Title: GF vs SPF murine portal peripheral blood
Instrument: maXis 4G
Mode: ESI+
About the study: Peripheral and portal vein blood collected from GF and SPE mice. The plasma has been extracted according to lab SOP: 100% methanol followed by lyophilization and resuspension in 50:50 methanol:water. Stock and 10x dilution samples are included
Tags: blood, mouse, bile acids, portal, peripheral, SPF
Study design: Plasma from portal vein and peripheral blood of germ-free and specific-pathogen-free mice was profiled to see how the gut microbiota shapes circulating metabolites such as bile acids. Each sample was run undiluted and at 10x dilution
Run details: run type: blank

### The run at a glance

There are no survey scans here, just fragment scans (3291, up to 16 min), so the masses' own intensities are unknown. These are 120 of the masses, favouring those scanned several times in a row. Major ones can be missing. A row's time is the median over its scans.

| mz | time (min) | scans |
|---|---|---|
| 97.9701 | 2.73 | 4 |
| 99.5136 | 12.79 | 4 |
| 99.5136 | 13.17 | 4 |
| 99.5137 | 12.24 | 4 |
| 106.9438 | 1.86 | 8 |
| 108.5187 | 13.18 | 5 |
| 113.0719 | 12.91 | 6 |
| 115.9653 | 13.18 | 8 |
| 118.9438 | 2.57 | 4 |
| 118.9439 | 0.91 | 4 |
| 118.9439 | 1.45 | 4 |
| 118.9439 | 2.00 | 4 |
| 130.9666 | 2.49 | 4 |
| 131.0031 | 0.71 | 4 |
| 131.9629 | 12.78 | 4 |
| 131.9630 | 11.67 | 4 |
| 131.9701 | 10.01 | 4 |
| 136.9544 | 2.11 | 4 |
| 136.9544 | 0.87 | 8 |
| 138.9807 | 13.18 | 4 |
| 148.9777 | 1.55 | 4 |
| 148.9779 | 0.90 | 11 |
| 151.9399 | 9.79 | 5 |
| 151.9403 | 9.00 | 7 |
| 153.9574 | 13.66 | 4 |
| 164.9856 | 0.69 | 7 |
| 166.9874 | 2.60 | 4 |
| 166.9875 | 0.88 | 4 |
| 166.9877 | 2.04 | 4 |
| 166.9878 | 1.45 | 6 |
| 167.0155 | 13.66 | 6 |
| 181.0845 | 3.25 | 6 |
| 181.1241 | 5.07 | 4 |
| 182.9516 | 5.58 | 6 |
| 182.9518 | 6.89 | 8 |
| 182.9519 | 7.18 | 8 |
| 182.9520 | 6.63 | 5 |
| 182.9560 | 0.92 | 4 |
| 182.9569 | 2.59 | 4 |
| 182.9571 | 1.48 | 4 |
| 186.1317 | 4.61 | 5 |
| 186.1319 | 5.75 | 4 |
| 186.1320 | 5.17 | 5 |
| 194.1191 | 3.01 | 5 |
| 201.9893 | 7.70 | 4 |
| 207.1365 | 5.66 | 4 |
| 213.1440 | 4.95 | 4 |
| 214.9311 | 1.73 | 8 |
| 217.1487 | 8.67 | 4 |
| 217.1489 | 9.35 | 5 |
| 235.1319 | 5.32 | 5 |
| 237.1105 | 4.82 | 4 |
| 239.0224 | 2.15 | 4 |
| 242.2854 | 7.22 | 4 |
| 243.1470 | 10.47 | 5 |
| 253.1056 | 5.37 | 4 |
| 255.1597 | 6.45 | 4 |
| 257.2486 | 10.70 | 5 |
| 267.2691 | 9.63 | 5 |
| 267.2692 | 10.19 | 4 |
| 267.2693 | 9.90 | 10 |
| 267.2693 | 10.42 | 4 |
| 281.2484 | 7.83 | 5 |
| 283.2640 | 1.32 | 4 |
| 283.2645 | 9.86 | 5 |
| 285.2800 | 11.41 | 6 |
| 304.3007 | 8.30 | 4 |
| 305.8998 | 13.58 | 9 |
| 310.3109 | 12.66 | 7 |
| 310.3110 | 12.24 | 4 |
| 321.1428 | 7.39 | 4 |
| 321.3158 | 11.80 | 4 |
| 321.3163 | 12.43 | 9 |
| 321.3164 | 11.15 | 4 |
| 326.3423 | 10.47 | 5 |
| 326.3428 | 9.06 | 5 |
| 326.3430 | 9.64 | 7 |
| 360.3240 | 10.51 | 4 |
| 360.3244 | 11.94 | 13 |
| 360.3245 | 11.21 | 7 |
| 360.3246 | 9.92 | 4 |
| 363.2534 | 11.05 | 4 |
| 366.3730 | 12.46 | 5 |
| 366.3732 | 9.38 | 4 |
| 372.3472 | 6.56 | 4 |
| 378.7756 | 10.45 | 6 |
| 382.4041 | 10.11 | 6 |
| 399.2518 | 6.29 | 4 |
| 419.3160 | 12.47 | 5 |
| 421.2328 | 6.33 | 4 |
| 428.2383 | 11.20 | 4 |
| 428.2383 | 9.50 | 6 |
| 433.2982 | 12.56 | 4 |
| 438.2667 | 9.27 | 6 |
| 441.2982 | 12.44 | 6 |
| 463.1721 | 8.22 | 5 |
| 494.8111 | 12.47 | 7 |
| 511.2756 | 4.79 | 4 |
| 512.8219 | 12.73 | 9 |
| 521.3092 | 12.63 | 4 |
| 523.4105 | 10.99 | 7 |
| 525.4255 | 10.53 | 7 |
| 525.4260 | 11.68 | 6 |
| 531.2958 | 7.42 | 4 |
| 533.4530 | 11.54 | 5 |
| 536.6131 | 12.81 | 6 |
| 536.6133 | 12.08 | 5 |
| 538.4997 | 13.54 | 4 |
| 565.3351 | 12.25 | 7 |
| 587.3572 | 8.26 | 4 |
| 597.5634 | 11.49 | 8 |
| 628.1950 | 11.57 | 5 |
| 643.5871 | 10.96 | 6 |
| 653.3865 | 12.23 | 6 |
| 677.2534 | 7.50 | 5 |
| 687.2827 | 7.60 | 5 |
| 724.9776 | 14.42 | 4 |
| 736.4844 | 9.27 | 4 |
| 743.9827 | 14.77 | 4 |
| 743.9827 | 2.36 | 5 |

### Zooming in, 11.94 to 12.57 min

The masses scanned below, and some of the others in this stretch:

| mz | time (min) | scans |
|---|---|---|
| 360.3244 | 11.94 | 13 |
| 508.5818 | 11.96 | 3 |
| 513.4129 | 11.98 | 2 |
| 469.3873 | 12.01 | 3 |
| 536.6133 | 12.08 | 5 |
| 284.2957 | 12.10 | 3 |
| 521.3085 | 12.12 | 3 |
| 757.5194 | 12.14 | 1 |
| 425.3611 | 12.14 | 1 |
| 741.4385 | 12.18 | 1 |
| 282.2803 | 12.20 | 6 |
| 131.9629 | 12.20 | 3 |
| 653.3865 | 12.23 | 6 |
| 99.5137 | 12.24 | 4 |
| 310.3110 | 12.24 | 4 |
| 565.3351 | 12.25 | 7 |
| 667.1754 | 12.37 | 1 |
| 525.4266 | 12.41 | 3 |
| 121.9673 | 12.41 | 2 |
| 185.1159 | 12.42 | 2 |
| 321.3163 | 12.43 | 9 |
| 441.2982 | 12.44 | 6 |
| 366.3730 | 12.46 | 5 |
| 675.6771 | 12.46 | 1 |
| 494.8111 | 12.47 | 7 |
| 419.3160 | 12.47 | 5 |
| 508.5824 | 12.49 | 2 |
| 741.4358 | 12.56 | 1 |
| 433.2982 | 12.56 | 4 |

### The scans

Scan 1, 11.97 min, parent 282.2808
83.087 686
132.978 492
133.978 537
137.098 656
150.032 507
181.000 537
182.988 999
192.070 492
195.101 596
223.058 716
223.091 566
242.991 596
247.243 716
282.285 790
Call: Formula: undetermined. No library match.

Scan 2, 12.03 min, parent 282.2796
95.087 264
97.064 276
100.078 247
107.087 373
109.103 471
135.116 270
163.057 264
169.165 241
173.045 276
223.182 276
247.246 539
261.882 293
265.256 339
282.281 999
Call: Best ion formula, uncertain: C18H36NO+. Some main peaks are unassigned, so the spectrum may be mixed.

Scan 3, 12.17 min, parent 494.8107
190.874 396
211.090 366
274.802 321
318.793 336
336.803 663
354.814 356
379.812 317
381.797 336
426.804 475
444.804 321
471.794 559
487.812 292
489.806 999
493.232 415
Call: Likely inorganic or metal-containing ion. Confidence 0.65.

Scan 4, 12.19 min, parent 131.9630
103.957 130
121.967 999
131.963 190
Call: Likely inorganic or metal-containing ion. Confidence 0.80.

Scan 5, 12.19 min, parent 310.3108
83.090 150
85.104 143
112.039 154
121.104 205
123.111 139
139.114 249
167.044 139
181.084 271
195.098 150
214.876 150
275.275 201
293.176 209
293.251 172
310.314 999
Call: Best ion formula, uncertain: C20H40NO+. Some main peaks are unassigned, so the spectrum may be mixed.

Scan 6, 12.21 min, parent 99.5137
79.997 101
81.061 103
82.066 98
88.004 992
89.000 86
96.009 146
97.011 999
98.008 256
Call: Formula: undetermined. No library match.

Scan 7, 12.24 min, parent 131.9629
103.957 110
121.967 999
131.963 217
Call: Likely inorganic or metal-containing ion. A better scan would help confirm this. Confidence 0.73.

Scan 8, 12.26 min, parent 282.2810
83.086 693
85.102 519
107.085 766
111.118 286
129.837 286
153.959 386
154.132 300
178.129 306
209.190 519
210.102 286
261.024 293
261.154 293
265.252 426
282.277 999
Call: Formula: undetermined. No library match.

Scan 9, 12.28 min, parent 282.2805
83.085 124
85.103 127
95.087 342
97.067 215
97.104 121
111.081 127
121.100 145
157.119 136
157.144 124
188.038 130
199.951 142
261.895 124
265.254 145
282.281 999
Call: Best ion formula, uncertain: C18H36NO+. Some main peaks are unassigned, so the spectrum may be mixed.

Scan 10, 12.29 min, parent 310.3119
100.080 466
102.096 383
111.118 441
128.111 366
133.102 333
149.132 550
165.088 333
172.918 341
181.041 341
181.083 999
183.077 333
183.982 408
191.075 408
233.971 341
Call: Formula: undetermined. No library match.

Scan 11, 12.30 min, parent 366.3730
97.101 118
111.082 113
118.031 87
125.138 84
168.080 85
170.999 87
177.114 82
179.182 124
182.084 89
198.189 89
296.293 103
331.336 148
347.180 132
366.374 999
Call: Best ion formula, uncertain: C24H48NO+. A better scan would help confirm this.

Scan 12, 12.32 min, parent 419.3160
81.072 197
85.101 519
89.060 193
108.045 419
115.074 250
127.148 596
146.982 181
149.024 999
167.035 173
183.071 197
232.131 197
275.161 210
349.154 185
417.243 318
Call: The ion is C26H43O4+. Some main peaks are unassigned, so the spectrum may be mixed.

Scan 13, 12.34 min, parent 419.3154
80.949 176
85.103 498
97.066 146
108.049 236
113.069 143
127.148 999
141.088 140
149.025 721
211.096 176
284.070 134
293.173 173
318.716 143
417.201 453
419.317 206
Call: Best ion formula, uncertain: C26H43O4+.

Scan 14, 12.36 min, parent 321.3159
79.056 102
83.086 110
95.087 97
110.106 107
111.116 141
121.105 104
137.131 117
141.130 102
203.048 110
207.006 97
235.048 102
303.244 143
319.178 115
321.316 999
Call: Best ion formula, uncertain: C22H41O+. A better scan would help confirm this.

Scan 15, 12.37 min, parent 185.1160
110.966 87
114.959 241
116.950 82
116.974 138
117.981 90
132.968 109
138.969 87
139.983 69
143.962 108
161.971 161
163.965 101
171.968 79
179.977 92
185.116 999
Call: Likely inorganic or metal-containing ion. A better scan would help confirm this. Confidence 0.74.

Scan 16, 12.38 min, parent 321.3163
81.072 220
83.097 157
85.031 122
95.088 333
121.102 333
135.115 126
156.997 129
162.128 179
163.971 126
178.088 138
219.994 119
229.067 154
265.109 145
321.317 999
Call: Best ion formula, uncertain: C22H41O+. A better scan would help confirm this. Some main peaks are unassigned, so the spectrum may be mixed.

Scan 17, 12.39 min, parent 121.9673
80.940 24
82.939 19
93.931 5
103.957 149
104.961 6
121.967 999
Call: Likely inorganic or metal-containing ion. Confidence 0.65.

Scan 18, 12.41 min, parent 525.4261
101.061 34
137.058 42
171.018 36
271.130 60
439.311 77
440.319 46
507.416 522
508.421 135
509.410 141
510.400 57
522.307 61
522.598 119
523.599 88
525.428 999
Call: Best ion formula, uncertain: C30H57N2O5+.

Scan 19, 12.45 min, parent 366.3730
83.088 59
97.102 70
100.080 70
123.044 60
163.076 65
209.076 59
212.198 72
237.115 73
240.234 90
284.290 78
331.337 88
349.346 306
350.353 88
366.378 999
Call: Best ion formula, uncertain: C24H48NO+.

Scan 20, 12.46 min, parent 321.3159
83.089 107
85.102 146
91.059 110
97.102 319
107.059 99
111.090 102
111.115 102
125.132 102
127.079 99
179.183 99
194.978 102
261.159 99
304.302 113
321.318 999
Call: A weak lead: FA 22:1, C22H42O2, [M+H-H2O]+.

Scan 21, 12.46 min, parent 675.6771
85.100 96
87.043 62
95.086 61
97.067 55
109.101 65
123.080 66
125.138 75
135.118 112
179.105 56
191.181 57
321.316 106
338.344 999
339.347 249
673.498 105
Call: Best ion formula, uncertain: C44H87N2O2+. Confidence 0.54.
Assigned peaks:
- 338.344 = C22H44NO+
- 321.316 = C22H41O+
- 191.181 = C14H23+
- 135.118 = C10H15+
- 109.101 = C8H13+
- 97.067 = C6H9O+
- 95.086 = C7H11+

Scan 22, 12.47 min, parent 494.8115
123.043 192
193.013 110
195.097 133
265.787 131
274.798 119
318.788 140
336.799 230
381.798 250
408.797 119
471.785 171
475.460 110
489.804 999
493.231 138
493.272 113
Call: Formula: undetermined. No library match.

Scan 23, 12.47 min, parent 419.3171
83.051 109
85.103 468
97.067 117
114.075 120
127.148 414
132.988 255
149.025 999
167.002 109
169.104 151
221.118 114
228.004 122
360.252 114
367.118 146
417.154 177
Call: Best ion formula, uncertain: C26H43O4+.

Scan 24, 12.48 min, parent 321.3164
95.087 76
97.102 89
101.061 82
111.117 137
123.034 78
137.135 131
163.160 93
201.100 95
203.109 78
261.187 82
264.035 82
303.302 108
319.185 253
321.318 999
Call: Best ion formula, uncertain: C22H41O+. A better scan would help confirm this.

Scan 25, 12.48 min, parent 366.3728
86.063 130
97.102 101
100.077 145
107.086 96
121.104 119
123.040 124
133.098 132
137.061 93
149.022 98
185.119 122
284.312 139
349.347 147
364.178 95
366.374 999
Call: Best ion formula, uncertain: C24H48NO+. A better scan would help confirm this.

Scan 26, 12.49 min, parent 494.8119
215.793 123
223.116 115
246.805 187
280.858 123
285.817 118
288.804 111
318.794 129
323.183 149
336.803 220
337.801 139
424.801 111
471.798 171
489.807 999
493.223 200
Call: Likely inorganic or metal-containing ion. Confidence 0.65.

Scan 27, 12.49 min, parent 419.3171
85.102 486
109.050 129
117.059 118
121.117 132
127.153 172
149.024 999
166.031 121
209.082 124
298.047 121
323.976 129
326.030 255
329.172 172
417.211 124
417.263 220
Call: Best ion formula, uncertain: C26H43O4+. A better scan would help confirm this.

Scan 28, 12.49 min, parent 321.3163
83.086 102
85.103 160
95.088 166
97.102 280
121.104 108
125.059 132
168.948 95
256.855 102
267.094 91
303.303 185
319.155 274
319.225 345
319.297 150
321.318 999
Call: Best ion formula, uncertain: C22H41O+. A better scan would help confirm this.

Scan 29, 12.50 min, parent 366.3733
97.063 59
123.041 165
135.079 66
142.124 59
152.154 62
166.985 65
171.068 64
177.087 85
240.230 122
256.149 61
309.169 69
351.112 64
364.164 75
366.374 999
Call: Best ion formula, uncertain: C24H48NO+. A better scan would help confirm this.

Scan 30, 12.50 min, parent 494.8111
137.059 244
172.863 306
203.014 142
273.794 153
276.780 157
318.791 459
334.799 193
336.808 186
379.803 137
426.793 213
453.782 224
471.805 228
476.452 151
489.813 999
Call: Likely inorganic or metal-containing ion. Confidence 0.65.

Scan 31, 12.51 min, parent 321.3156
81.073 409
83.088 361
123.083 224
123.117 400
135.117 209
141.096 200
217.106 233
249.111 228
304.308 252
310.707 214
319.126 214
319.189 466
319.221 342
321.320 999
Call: Best ion formula, uncertain: C22H41O+. A better scan would help confirm this. Some main peaks are unassigned, so the spectrum may be mixed.

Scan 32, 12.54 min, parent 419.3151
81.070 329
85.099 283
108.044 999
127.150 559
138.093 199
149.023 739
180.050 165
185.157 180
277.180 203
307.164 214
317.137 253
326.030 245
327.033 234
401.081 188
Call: Best ion formula, uncertain: C26H43O4+. Some main peaks are unassigned, so the spectrum may be mixed.

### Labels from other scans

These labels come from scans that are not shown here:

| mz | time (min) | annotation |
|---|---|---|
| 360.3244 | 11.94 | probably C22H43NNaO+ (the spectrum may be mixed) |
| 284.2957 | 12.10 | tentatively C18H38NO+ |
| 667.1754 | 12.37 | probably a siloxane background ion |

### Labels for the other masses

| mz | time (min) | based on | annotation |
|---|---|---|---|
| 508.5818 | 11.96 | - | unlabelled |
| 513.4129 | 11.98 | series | likely a PEG-type polymer or detergent, in a series 44.026 Da apart in neutral mass |
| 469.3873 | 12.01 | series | likely a PEG-type polymer or detergent, in a series 44.026 Da apart in neutral mass |
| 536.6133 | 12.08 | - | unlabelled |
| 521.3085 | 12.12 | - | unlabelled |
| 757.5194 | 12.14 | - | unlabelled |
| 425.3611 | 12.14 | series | likely a PEG-type polymer or detergent, in a series 44.026 Da apart in neutral mass |
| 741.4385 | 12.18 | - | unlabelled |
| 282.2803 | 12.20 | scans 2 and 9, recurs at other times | tentatively C18H36NO+ (the spectrum may be mixed) (perhaps background, or a peak's tail) |
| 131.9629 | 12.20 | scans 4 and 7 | probably an inorganic or metal-containing ion |
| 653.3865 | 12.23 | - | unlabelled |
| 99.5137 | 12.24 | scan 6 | unlabelled |
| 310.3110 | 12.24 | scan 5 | tentatively C20H40NO+ (the spectrum may be mixed) |
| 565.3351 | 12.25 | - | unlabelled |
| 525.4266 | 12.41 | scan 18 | tentatively C30H57N2O5+ |
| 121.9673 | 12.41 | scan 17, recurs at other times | probably an inorganic or metal-containing ion (perhaps background, or a peak's tail) |
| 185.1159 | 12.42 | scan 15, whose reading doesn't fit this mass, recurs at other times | unlabelled (perhaps background, or a peak's tail) |
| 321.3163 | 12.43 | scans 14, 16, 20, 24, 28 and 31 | tentatively FA 22:1, C22H42O2 [M+H-H2O]+ |
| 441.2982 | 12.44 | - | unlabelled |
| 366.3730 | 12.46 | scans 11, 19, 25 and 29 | tentatively C24H48NO+ |
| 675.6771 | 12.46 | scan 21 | tentatively C44H87N2O2+ |
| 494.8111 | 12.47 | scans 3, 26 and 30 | probably an inorganic or metal-containing ion |
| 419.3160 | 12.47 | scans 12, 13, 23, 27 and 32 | probably C26H43O4+ (the spectrum may be mixed) |
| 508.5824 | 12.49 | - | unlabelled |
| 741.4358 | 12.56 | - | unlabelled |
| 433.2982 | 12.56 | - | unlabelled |